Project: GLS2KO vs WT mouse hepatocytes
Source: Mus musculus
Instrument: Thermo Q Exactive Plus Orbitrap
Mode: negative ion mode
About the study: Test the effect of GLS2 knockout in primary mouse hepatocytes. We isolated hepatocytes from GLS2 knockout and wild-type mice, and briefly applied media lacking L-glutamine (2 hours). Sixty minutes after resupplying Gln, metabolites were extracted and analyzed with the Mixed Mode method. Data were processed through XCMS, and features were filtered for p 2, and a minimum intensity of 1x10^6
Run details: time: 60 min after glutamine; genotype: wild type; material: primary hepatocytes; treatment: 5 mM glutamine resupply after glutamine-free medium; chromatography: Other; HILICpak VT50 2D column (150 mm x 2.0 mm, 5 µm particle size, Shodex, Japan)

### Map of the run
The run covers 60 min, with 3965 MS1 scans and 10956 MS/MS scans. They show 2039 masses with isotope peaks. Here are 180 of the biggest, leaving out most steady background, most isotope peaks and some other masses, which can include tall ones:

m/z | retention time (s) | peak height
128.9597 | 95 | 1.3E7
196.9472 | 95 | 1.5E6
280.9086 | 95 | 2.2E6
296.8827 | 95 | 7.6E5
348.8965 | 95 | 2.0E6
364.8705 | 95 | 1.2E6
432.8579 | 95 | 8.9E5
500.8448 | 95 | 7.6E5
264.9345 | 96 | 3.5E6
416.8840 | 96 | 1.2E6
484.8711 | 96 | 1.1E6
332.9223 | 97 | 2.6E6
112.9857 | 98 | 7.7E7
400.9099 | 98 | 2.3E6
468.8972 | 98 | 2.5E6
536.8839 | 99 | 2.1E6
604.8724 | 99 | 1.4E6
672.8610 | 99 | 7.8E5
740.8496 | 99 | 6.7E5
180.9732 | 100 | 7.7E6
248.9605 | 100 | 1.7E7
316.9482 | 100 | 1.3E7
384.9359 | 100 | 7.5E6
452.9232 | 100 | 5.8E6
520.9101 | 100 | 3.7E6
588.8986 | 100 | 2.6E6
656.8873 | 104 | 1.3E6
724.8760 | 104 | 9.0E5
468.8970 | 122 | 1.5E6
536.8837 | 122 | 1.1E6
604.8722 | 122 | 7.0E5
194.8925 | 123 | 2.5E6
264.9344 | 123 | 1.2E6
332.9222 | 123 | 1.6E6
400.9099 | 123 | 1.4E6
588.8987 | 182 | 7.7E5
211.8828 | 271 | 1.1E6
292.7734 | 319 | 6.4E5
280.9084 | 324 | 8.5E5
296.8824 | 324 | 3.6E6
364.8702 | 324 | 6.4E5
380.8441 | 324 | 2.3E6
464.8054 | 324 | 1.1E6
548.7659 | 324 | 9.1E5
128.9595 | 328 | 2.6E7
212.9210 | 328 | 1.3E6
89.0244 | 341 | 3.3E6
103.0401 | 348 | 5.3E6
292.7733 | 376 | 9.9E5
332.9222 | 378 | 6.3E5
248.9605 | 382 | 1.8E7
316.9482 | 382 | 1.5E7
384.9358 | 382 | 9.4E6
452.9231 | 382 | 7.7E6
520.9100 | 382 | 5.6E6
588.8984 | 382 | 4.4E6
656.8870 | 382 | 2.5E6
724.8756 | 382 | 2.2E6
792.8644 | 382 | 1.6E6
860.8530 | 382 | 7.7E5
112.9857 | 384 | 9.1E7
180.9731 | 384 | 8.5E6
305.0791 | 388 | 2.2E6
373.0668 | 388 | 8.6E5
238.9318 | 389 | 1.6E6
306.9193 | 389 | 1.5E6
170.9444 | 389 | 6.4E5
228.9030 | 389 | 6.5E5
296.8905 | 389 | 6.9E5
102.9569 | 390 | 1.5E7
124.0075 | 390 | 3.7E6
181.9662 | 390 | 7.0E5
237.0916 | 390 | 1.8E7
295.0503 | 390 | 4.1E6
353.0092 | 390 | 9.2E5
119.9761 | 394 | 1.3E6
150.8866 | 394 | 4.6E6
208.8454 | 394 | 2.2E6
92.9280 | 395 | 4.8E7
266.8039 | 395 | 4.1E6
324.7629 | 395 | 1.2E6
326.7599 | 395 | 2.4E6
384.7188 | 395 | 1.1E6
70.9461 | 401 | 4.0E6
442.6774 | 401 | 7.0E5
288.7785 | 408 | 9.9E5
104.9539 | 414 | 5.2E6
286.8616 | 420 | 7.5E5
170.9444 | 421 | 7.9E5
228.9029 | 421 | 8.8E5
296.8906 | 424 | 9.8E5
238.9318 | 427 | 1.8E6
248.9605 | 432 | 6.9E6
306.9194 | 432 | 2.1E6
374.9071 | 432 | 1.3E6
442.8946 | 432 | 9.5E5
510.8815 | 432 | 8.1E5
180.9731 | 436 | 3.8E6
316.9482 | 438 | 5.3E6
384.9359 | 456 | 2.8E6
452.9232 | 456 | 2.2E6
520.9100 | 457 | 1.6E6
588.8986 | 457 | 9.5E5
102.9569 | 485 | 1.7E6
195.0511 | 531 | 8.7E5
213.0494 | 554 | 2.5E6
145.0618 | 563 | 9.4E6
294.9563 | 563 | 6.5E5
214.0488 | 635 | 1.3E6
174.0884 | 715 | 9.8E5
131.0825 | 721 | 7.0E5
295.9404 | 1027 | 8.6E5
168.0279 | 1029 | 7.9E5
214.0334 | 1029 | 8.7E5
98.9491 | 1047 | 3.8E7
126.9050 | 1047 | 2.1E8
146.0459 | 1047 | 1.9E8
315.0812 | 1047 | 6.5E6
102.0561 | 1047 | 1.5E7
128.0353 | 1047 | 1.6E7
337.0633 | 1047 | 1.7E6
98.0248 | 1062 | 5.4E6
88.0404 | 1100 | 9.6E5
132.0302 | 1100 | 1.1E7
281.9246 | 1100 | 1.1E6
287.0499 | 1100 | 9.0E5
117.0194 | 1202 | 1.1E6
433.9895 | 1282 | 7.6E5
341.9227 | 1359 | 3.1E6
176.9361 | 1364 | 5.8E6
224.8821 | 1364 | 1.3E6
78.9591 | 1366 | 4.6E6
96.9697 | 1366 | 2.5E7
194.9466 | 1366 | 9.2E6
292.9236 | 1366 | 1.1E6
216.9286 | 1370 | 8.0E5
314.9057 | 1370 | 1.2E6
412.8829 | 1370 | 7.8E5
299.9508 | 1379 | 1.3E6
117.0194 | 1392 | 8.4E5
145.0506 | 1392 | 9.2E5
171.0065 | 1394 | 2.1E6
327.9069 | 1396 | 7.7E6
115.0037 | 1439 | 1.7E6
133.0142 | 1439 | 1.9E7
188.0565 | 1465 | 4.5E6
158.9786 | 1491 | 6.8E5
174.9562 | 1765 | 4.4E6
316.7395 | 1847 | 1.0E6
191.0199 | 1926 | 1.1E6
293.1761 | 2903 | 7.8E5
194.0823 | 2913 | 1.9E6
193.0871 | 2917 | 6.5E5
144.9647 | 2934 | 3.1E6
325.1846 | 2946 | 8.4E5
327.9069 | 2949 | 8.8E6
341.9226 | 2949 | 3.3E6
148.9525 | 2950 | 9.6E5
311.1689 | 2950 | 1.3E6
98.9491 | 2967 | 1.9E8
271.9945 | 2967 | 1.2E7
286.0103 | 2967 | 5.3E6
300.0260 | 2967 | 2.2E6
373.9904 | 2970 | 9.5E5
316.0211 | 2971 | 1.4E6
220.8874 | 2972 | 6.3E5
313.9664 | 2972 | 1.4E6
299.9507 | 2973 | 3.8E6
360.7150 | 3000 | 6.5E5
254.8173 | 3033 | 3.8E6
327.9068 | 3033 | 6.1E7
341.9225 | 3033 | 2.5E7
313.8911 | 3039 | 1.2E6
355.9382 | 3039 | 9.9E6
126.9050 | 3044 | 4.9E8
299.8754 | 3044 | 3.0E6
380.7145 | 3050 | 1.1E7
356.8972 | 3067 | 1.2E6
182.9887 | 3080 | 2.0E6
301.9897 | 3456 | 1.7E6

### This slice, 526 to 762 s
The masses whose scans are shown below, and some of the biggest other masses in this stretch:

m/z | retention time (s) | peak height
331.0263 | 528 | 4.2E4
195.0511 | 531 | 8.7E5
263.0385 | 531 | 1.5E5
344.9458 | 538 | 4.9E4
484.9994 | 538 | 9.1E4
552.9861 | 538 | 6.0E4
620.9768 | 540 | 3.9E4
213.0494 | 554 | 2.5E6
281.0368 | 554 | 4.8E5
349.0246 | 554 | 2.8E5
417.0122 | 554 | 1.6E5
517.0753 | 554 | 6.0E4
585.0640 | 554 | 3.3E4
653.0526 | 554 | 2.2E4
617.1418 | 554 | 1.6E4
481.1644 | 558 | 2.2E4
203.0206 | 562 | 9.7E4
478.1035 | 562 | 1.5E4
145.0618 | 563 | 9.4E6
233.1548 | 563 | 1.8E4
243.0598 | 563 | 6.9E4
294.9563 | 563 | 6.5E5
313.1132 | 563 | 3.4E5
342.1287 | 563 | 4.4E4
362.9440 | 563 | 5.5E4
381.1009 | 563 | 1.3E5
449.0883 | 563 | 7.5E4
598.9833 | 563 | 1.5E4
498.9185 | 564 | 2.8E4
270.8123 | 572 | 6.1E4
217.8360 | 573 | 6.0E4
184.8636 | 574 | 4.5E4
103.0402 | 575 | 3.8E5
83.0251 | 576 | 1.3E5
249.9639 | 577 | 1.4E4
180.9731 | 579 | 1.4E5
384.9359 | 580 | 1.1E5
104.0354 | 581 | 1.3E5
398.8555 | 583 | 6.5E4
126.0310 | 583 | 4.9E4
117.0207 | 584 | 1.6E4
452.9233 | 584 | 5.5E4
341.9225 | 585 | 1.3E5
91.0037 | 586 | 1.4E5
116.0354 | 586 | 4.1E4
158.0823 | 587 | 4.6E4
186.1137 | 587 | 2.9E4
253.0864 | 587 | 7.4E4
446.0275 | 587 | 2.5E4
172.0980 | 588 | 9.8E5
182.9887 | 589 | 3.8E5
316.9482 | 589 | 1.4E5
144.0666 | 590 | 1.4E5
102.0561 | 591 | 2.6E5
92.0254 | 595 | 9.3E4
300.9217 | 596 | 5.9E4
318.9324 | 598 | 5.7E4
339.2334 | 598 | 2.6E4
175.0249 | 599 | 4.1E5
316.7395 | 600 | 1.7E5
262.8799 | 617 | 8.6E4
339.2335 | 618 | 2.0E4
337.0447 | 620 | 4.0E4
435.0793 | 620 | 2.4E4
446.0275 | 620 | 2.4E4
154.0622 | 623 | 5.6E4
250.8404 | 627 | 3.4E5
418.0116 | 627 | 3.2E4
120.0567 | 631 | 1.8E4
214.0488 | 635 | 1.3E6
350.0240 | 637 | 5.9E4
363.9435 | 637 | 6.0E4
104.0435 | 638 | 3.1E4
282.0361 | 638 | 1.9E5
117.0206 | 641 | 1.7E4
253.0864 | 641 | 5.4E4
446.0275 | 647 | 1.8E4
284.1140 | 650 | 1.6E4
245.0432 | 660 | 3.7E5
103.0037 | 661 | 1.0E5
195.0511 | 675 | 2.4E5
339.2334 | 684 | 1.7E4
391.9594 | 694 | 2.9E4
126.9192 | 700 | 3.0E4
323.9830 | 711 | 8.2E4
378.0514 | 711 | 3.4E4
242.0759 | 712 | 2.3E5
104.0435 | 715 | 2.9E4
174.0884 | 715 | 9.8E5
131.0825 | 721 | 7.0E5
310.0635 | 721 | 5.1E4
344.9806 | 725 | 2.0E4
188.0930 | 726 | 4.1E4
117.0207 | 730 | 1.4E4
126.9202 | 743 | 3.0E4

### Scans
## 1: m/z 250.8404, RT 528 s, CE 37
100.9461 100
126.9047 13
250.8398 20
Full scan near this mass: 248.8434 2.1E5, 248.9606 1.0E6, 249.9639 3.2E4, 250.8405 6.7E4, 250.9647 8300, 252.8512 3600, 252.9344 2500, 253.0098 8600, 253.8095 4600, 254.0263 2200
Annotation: Reads as inorganic or metal-containing ion. Confidence 0.65.

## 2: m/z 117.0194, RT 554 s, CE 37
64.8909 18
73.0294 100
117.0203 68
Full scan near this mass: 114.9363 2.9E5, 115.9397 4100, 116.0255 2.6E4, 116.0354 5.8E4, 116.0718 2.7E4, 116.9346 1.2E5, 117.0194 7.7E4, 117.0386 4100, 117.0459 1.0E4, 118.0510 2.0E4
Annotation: C4H5O4-; most likely C4H6O4 as [M-H]-. No structure assigned. Confidence 0.91.
Peak assignments: 117.0203 C4H5O4- (precursor); 73.0294 C3H5O2- (loss of CO2)
Chance of each structure for C4H6O4 [M-H]-: Succinic acid, O=C(O)CCC(=O)O: 11%; CC(O)C(=O)C(=O)O: 5%; other: 84%

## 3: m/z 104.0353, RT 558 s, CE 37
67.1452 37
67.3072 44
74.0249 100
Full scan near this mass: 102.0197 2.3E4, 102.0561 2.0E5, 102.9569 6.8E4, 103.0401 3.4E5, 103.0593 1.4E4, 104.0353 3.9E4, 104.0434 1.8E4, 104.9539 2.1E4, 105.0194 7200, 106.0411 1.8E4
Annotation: C3H6NO3-; most likely C3H7NO3 as [M-H]-. No structure assigned. A better scan would help confirm this. Confidence 0.89.
Peak assignments: 74.0249 C2H4NO2- (loss of CH2O)
Chance of each structure for C3H7NO3 [M-H]-: SERINE, NC(CO)C(=O)O: 43%; 2,3-dihydroxypropanamide, NC(=O)C(O)CO: 20%; other: 37%

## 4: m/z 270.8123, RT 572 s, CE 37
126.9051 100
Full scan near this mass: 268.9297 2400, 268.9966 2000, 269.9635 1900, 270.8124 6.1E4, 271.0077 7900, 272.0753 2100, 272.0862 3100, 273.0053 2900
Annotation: Reads as inorganic or metal-containing ion. Confidence 0.65.

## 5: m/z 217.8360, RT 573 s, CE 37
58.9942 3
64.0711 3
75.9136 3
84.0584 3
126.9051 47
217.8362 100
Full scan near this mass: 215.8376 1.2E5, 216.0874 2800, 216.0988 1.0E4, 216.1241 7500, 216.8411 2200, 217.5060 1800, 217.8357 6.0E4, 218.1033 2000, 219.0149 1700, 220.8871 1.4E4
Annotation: Reads as inorganic or metal-containing ion. Confidence 0.65.

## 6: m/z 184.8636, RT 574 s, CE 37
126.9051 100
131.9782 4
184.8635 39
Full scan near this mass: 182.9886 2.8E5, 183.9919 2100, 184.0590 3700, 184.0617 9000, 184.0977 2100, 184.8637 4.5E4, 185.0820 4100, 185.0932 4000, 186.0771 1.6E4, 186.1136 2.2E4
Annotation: Reads as inorganic or metal-containing ion. Confidence 0.65.

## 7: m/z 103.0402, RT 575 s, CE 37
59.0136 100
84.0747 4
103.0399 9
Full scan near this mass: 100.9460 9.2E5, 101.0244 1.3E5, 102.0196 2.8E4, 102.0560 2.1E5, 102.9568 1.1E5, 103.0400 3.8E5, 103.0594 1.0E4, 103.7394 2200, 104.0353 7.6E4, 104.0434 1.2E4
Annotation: Tentative composition C4H7O3-. A better scan would help confirm this. Confidence 0.85.
Peak assignments: 103.0399 C4H7O3- (precursor); 59.0136 C2H3O2- (loss of C2H4O)

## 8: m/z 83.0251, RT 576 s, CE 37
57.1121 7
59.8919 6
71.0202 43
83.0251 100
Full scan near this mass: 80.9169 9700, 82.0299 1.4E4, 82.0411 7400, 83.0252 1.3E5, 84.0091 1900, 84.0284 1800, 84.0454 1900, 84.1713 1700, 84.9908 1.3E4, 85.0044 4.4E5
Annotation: Tentative composition C3H3N2O-. A better scan would help confirm this.

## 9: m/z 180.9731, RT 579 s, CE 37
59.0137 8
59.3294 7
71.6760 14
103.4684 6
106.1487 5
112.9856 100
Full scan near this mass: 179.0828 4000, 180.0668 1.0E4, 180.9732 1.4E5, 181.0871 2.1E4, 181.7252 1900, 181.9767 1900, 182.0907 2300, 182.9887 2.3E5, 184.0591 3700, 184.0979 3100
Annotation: Reads as salt cluster ion (C3H3O6Na2-). Confidence 0.97.

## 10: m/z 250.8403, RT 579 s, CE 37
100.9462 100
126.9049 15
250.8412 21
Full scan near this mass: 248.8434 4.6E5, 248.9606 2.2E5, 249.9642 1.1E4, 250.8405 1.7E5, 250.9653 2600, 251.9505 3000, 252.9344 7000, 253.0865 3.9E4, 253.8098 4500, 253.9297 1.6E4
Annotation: Reads as inorganic or metal-containing ion. Confidence 0.65.

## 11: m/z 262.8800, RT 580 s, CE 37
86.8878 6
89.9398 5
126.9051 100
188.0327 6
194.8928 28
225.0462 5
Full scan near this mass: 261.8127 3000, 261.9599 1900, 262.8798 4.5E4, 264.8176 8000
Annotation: Reads as inorganic or metal-containing ion. Confidence 0.65.

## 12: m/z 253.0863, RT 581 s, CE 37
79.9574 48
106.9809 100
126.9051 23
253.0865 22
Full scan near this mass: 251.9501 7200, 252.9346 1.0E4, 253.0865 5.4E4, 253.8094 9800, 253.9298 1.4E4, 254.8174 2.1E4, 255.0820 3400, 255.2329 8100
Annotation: Tentative composition C8H17N2O5S-. Confidence 0.53.
Peak assignments: 253.0865 C8H17N2O5S- (precursor); 106.9809 C2H3O3S-

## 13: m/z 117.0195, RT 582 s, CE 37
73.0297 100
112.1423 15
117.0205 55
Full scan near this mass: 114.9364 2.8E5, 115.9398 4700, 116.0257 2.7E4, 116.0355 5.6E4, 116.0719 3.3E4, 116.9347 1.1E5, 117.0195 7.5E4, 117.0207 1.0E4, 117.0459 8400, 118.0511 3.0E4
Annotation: C4H5O4-; most likely C4H6O4 as [M-H]-. No structure assigned. A better scan would help confirm this. Confidence 0.87. The spectrum may be mixed.
Peak assignments: 117.0205 C4H5O4- (precursor); 73.0297 C3H5O2- (loss of CO2)
Chance of each structure for C4H6O4 [M-H]-: Succinic acid, O=C(O)CCC(=O)O: 32%; 2-(2-hydroxyoxiran-2-yl)acetic acid, O=C(O)CC1(O)CO1: 10%; CC(O)C(=O)C(=O)O: 4%; other: 54%

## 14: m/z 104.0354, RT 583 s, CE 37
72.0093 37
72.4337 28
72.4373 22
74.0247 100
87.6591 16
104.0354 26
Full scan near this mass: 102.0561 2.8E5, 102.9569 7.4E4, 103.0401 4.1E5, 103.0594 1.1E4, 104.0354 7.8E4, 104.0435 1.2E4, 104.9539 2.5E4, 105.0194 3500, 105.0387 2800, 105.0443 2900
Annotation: C3H6NO3-; most likely C3H7NO3 as [M-H]-. No structure assigned. Confidence 0.97.
Peak assignments: 104.0354 C3H6NO3- (precursor); 74.0247 C2H4NO2- (loss of CH2O); 72.0093 C2H2NO2- (loss of CH4O)
Chance of each structure for C3H7NO3 [M-H]-: SERINE, NC(CO)C(=O)O: 22%; 2,3-dihydroxypropanamide, NC(=O)C(O)CO: 4%; other: 74%

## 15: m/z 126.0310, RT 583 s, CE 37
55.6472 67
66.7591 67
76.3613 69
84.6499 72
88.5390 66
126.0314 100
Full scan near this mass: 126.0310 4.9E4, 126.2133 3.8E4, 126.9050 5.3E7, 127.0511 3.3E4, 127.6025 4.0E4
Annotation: Ion formula C4H4N3O2-; adduct and structure open. A better scan would help confirm this. Some main peaks are unassigned, so the spectrum may be mixed. The spectrum may be mixed.

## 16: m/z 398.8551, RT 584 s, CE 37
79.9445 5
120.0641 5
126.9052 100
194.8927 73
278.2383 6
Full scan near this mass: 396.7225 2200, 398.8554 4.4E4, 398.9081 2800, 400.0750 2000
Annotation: Reads as inorganic or metal-containing ion. Confidence 0.65.

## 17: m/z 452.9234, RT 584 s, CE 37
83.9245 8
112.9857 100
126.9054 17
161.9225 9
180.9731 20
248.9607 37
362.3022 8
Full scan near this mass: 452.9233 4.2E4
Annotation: Reads as inorganic or metal-containing ion. Confidence 0.80.

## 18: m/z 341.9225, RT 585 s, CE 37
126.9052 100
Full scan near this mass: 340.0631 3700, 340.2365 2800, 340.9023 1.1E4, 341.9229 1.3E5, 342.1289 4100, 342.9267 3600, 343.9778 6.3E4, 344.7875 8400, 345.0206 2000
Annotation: Reads as inorganic or metal-containing ion. Confidence 0.65.

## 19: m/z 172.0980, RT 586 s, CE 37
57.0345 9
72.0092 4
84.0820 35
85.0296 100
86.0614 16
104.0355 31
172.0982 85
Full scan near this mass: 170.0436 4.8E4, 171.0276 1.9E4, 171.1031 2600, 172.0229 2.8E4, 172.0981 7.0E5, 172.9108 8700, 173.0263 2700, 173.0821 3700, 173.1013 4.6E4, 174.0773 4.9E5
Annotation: C8H14NO3-; most likely C8H15NO3 as [M-H]-. No structure assigned. Confidence 0.97.
Peak assignments: 172.0982 C8H14NO3- (precursor); 104.0355 C3H6NO3- (loss of C5H8); 86.0614 C4H8NO- (loss of C4H6O2); 85.0296 C4H5O2- (loss of C4H9NO); 84.0820 C5H10N- (loss of C3H4O3); 72.0092 C2H2NO2-; 57.0345 C3H5O-
Chance of each structure for C8H15NO3 [M-H]-: CC(C)(C(=O)O)N1CCOCC1: 32%; other: 68%

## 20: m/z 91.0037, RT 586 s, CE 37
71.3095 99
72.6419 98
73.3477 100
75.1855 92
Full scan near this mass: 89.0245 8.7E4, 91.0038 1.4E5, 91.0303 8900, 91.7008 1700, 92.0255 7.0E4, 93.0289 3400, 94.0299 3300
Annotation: Tentative composition C2H3O4-. Another ion of the same compound would help confirm this. Some main peaks are unassigned, so the spectrum may be mixed.

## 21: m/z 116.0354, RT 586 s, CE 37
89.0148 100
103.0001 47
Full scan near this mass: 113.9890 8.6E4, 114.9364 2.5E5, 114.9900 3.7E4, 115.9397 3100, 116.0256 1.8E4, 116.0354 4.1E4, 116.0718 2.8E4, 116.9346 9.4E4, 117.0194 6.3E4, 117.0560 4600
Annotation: Ion formula C4H6NO3-; adduct and structure open. A better scan would help confirm this. Some main peaks are unassigned, so the spectrum may be mixed. The spectrum may be mixed.

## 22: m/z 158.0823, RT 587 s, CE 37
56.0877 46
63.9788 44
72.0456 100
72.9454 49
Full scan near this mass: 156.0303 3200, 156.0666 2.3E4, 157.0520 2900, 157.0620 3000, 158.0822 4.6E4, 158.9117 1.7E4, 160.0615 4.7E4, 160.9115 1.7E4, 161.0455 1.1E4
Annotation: C7H12NO3-; most likely C7H13NO3 as [M-H]-. No structure assigned. Some main peaks are unassigned, so the spectrum may be mixed.

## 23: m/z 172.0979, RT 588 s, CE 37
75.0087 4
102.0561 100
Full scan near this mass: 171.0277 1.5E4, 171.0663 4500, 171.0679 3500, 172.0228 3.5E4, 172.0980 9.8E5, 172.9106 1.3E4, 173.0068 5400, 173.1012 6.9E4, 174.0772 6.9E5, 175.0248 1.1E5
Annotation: C8H14NO3-; most likely C8H15NO3 as [M-H]-. No structure assigned. Confidence 0.98. Likely class: Carboxylic acids and derivatives.
Peak assignments: 102.0561 C4H8NO2- (loss of C4H6O); 75.0087 C2H3O3- (loss of C6H11N)

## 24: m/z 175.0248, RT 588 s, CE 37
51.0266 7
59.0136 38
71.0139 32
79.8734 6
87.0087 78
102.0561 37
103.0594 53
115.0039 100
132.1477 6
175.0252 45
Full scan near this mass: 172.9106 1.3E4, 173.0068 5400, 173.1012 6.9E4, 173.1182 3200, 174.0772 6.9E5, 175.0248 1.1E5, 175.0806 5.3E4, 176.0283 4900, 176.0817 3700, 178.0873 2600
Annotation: Ion formula C6H7O6-; adduct and structure open. Confidence 1.00. Likely class: Dihydrofurans.
Peak assignments: 175.0252 C6H7O6- (precursor); 115.0039 C4H3O4- (loss of C2H4O2); 87.0087 C3H3O3- (loss of C3H4O3); 71.0139 C3H3O2-; 59.0136 C2H3O2-

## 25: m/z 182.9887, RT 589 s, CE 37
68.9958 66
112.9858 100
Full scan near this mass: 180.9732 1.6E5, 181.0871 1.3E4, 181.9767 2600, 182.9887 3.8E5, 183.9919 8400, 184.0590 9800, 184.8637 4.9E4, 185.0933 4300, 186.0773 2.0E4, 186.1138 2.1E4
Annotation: Ion formula C3HF6O2-; adduct and structure open. Confidence 0.99.
Peak assignments: 112.9858 C2F3O2- (loss of CHF3); 68.9958 CF3-

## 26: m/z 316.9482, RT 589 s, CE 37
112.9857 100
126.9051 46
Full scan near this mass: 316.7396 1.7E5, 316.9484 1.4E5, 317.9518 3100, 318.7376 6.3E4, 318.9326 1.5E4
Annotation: Reads as salt cluster ion (C5HO6F6Na2-). Confidence 0.89. The spectrum may be mixed.

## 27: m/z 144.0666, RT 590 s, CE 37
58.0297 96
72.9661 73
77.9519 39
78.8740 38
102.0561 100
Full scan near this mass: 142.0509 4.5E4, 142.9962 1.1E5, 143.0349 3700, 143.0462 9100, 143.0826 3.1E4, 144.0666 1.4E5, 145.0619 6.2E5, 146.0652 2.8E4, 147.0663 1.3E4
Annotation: [M-H]- of C6H11NO3; a weak lead is 4-acetamidobutanoate, CC(=O)NCCCC(=O)O or something close to it. Confidence 0.52. Likely class: Carboxylic acids and derivatives.
Peak assignments: 102.0561 C4H8NO2- (loss of C2H2O); 58.0297 C2H4NO- (loss of C4H6O2)
Chance of each structure for C6H11NO3 [M-H]-: 4-acetamidobutanoate, CC(=O)NCCCC(=O)O: 48%; 2-acetamidobutanoic acid, CCC(NC(C)=O)C(=O)O: 11%; other: 41%

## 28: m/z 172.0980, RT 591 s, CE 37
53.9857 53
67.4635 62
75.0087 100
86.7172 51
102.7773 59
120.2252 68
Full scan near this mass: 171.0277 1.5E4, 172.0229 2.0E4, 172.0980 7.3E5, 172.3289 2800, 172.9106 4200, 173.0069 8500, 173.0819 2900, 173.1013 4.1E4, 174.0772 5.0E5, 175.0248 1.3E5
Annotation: Ion formula C8H14NO3-; adduct and structure open. A better scan would help confirm this. Some main peaks are unassigned, so the spectrum may be mixed.

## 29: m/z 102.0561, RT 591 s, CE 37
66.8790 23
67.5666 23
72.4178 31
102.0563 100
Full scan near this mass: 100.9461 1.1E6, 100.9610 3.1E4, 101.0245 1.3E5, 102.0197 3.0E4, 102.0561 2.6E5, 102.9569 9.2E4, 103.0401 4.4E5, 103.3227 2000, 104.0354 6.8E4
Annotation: Ion formula C4H8NO2-; adduct and structure open. May be an in-source fragment.

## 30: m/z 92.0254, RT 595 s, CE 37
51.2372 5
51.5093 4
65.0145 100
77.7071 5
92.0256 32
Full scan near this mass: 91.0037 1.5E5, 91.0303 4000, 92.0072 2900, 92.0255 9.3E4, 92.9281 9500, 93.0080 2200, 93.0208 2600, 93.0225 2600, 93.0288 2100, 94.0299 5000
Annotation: C4H2N3-; most likely C4H3N3 as [M-H]-. No structure assigned. Confidence 0.93. Likely class: Organonitrogen compounds. A better scan would help confirm this.
Peak assignments: 92.0256 C4H2N3- (precursor); 65.0145 C3HN2- (loss of HCN)
Chance of each structure for C4H3N3 [M-H]-: 2-(aminomethylidene)propanedinitrile, N#CC(C#N)=CN: 43%; 2-aminobut-2-enedinitrile, N#CC=C(N)C#N: 4%; 1H-pyrazole-4-carbonitrile, N#Cc1cn[nH]c1: 3%; other: 50%

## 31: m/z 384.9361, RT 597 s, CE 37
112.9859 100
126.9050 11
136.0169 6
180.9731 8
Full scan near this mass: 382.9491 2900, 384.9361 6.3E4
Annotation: Reads as salt cluster ion (C6O6F9Na2-). Confidence 0.84.

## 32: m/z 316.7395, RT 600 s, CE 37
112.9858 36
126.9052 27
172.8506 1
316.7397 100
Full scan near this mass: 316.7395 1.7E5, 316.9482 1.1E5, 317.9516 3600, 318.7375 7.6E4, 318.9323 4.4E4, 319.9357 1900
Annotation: Reads as inorganic or metal-containing ion. Confidence 0.65.

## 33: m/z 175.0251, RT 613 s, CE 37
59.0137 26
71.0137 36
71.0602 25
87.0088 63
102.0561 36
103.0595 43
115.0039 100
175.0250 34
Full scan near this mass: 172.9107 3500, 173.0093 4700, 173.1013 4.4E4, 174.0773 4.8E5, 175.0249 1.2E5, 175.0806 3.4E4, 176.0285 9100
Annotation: Ion formula C6H7O6-; adduct and structure open. Confidence 1.00.
Peak assignments: 175.0250 C6H7O6- (precursor); 115.0039 C4H3O4- (loss of C2H4O2); 87.0088 C3H3O3- (loss of C3H4O3); 71.0137 C3H3O2-; 59.0137 C2H3O2-

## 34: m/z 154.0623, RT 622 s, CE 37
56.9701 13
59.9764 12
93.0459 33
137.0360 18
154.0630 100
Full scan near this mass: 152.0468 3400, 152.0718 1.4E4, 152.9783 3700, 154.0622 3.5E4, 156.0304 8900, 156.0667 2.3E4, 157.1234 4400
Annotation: C6H8N3O2-; most likely C6H9N3O2 as [M-H]-. No structure assigned. Confidence 0.99. Likely class: Carboxylic acids and derivatives.
Peak assignments: 154.0630 C6H8N3O2- (precursor); 137.0360 C6H5N2O2- (loss of NH3); 93.0459 C5H5N2- (loss of CH3NO2)
Chance of each structure for C6H9N3O2 [M-H]-: histidine, NC(Cc1c[nH]cn1)C(=O)O: 48%; 3-Imidazolyl-alanine, NC(Cc1ncc[nH]1)C(=O)O: 13%; other: 39%

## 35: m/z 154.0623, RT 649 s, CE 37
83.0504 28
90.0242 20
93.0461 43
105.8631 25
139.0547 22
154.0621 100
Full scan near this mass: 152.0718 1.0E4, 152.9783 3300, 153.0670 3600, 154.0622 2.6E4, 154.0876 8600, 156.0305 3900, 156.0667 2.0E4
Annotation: C6H8N3O2-; most likely C6H9N3O2 as [M-H]-. No structure assigned. Confidence 0.96.
Peak assignments: 154.0621 C6H8N3O2- (precursor); 93.0461 C5H5N2- (loss of CH3NO2); 83.0504 C5H7O- (loss of CHN3O)
Chance of each structure for C6H9N3O2 [M-H]-: histidine, NC(Cc1c[nH]cn1)C(=O)O: 36%; 2-(2-amino-1H-pyrazin-2-yl)acetic acid, NC1(CC(=O)O)C=NC=CN1: 6%; 2-(aminomethyl)-1H-pyrimidine-2-carboxylic acid, NCC1(C(=O)O)N=CC=CN1: 6%; other: 52%

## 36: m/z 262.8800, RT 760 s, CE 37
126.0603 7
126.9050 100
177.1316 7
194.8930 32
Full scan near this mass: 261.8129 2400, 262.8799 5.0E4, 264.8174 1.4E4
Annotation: Reads as inorganic or metal-containing ion. Confidence 0.65.

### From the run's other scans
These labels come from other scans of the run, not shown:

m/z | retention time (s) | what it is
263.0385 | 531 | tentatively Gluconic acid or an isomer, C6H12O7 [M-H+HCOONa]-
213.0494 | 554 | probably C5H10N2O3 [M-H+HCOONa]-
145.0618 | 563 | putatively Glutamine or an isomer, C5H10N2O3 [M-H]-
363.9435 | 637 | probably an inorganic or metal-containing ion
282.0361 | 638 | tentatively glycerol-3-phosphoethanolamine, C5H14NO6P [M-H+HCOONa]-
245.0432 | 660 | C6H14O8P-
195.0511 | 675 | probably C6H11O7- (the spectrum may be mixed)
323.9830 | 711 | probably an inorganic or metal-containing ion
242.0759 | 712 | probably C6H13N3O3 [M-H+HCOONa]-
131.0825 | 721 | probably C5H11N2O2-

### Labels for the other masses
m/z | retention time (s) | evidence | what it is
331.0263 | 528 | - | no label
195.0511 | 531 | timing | probably [M-H]- of the molecule that gives 263.0385 (tentatively Gluconic acid or an isomer)
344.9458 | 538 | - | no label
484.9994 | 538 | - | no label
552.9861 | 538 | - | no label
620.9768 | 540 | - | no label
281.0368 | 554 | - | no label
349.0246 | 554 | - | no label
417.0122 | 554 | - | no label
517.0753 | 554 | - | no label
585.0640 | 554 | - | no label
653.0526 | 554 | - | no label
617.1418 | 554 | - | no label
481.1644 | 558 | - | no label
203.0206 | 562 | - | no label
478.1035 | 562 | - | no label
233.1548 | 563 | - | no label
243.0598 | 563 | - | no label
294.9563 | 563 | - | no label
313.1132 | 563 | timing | probably [2M+Na-2H]- of the molecule that gives 145.0618 (putatively Glutamine or an isomer)
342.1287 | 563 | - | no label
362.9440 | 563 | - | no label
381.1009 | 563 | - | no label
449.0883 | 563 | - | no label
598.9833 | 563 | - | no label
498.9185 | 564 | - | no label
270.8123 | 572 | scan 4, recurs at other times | probably an inorganic or metal-containing ion (perhaps background, or a peak's tail)
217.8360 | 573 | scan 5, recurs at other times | probably an inorganic or metal-containing ion (perhaps background, or a peak's tail)
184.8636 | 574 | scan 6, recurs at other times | probably an inorganic or metal-containing ion (perhaps background, or a peak's tail)
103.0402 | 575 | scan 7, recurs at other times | tentatively C4H7O3- (perhaps background, or a peak's tail)
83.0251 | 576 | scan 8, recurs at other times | tentatively C3H3N2O- (perhaps background, or a peak's tail)
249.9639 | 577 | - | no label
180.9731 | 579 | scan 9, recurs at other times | probably a salt cluster ion (perhaps background, or a peak's tail)
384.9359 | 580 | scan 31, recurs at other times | probably a salt cluster ion (perhaps background, or a peak's tail)
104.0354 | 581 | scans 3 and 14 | probably C3H7NO3 [M-H]-
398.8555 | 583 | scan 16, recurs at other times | probably an inorganic or metal-containing ion (perhaps background, or a peak's tail)
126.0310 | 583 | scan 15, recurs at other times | probably C4H4N3O2- (the spectrum may be mixed) (perhaps background, or a peak's tail)
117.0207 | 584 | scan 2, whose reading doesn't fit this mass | no label
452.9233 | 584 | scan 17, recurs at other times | probably an inorganic or metal-containing ion (perhaps background, or a peak's tail)
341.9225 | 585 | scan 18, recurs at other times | probably an inorganic or metal-containing ion (perhaps background, or a peak's tail)
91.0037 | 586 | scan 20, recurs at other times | tentatively C2H3O4- (the spectrum may be mixed) (perhaps background, or a peak's tail)
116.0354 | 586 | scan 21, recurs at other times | probably C4H6NO3- (the spectrum may be mixed) (perhaps background, or a peak's tail)
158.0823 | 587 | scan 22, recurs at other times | probably C7H13NO3 [M-H]- (the spectrum may be mixed) (perhaps background, or a peak's tail)
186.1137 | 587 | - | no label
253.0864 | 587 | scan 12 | tentatively C8H17N2O5S-
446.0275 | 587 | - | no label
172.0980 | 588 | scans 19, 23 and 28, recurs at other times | probably C8H15NO3 [M-H]- (perhaps background, or a peak's tail)
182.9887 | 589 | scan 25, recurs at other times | C3HF6O2- (perhaps background, or a peak's tail)
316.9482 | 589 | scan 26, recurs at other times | probably a salt cluster ion (perhaps background, or a peak's tail)
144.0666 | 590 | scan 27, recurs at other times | tentatively 4-acetamidobutanoate or an isomer, C6H11NO3 [M-H]- (perhaps background, or a peak's tail)
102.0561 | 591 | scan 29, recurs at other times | probably C4H8NO2- (perhaps background, or a peak's tail)
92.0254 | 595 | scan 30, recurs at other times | probably C4H3N3 [M-H]- (perhaps background, or a peak's tail)
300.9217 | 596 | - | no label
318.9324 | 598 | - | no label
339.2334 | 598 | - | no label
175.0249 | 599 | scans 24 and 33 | C6H7O6-
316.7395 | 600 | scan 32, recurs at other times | probably an inorganic or metal-containing ion (perhaps background, or a peak's tail)
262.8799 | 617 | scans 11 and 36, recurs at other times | probably an inorganic or metal-containing ion (perhaps background, or a peak's tail)
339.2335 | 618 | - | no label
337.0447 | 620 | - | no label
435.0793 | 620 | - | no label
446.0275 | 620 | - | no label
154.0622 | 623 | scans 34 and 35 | probably C6H9N3O2 [M-H]-
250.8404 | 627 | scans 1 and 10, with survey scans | probably an isotope peak of 248.8434
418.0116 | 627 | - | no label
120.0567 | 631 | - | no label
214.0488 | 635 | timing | probably [M-H]- of the molecule that gives 282.0361 (tentatively glycerol-3-phosphoethanolamine)
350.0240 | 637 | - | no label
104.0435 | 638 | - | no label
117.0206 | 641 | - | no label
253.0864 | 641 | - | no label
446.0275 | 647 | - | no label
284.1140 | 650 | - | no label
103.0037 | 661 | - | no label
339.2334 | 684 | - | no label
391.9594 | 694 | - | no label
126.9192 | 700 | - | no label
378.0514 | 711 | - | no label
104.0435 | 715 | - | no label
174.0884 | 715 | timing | probably [M-H]- of the molecule that gives 242.0759 (C6H13N3O3)
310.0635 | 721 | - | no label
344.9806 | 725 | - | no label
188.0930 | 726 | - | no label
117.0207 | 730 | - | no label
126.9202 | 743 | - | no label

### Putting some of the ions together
- At 531 s, 2 masses probably come from one molecule, tentatively Gluconic acid or an isomer (C6H12O7): 263.0385 [M-H+HCOONa]- and 195.0511 [M-H]-.
- At 563 s, 2 masses probably come from one molecule, putatively Glutamine or an isomer (C5H10N2O3): 145.0618 [M-H]- and 313.1132 [2M+Na-2H]-.
- At 638 s, 2 masses probably come from one molecule, tentatively glycerol-3-phosphoethanolamine (C5H14NO6P): 282.0361 [M-H+HCOONa]- and 214.0488 [M-H]-.
- At 712 s, 2 masses probably come from one molecule, C6H13N3O3: 242.0759 [M-H+HCOONa]- and 174.0884 [M-H]-.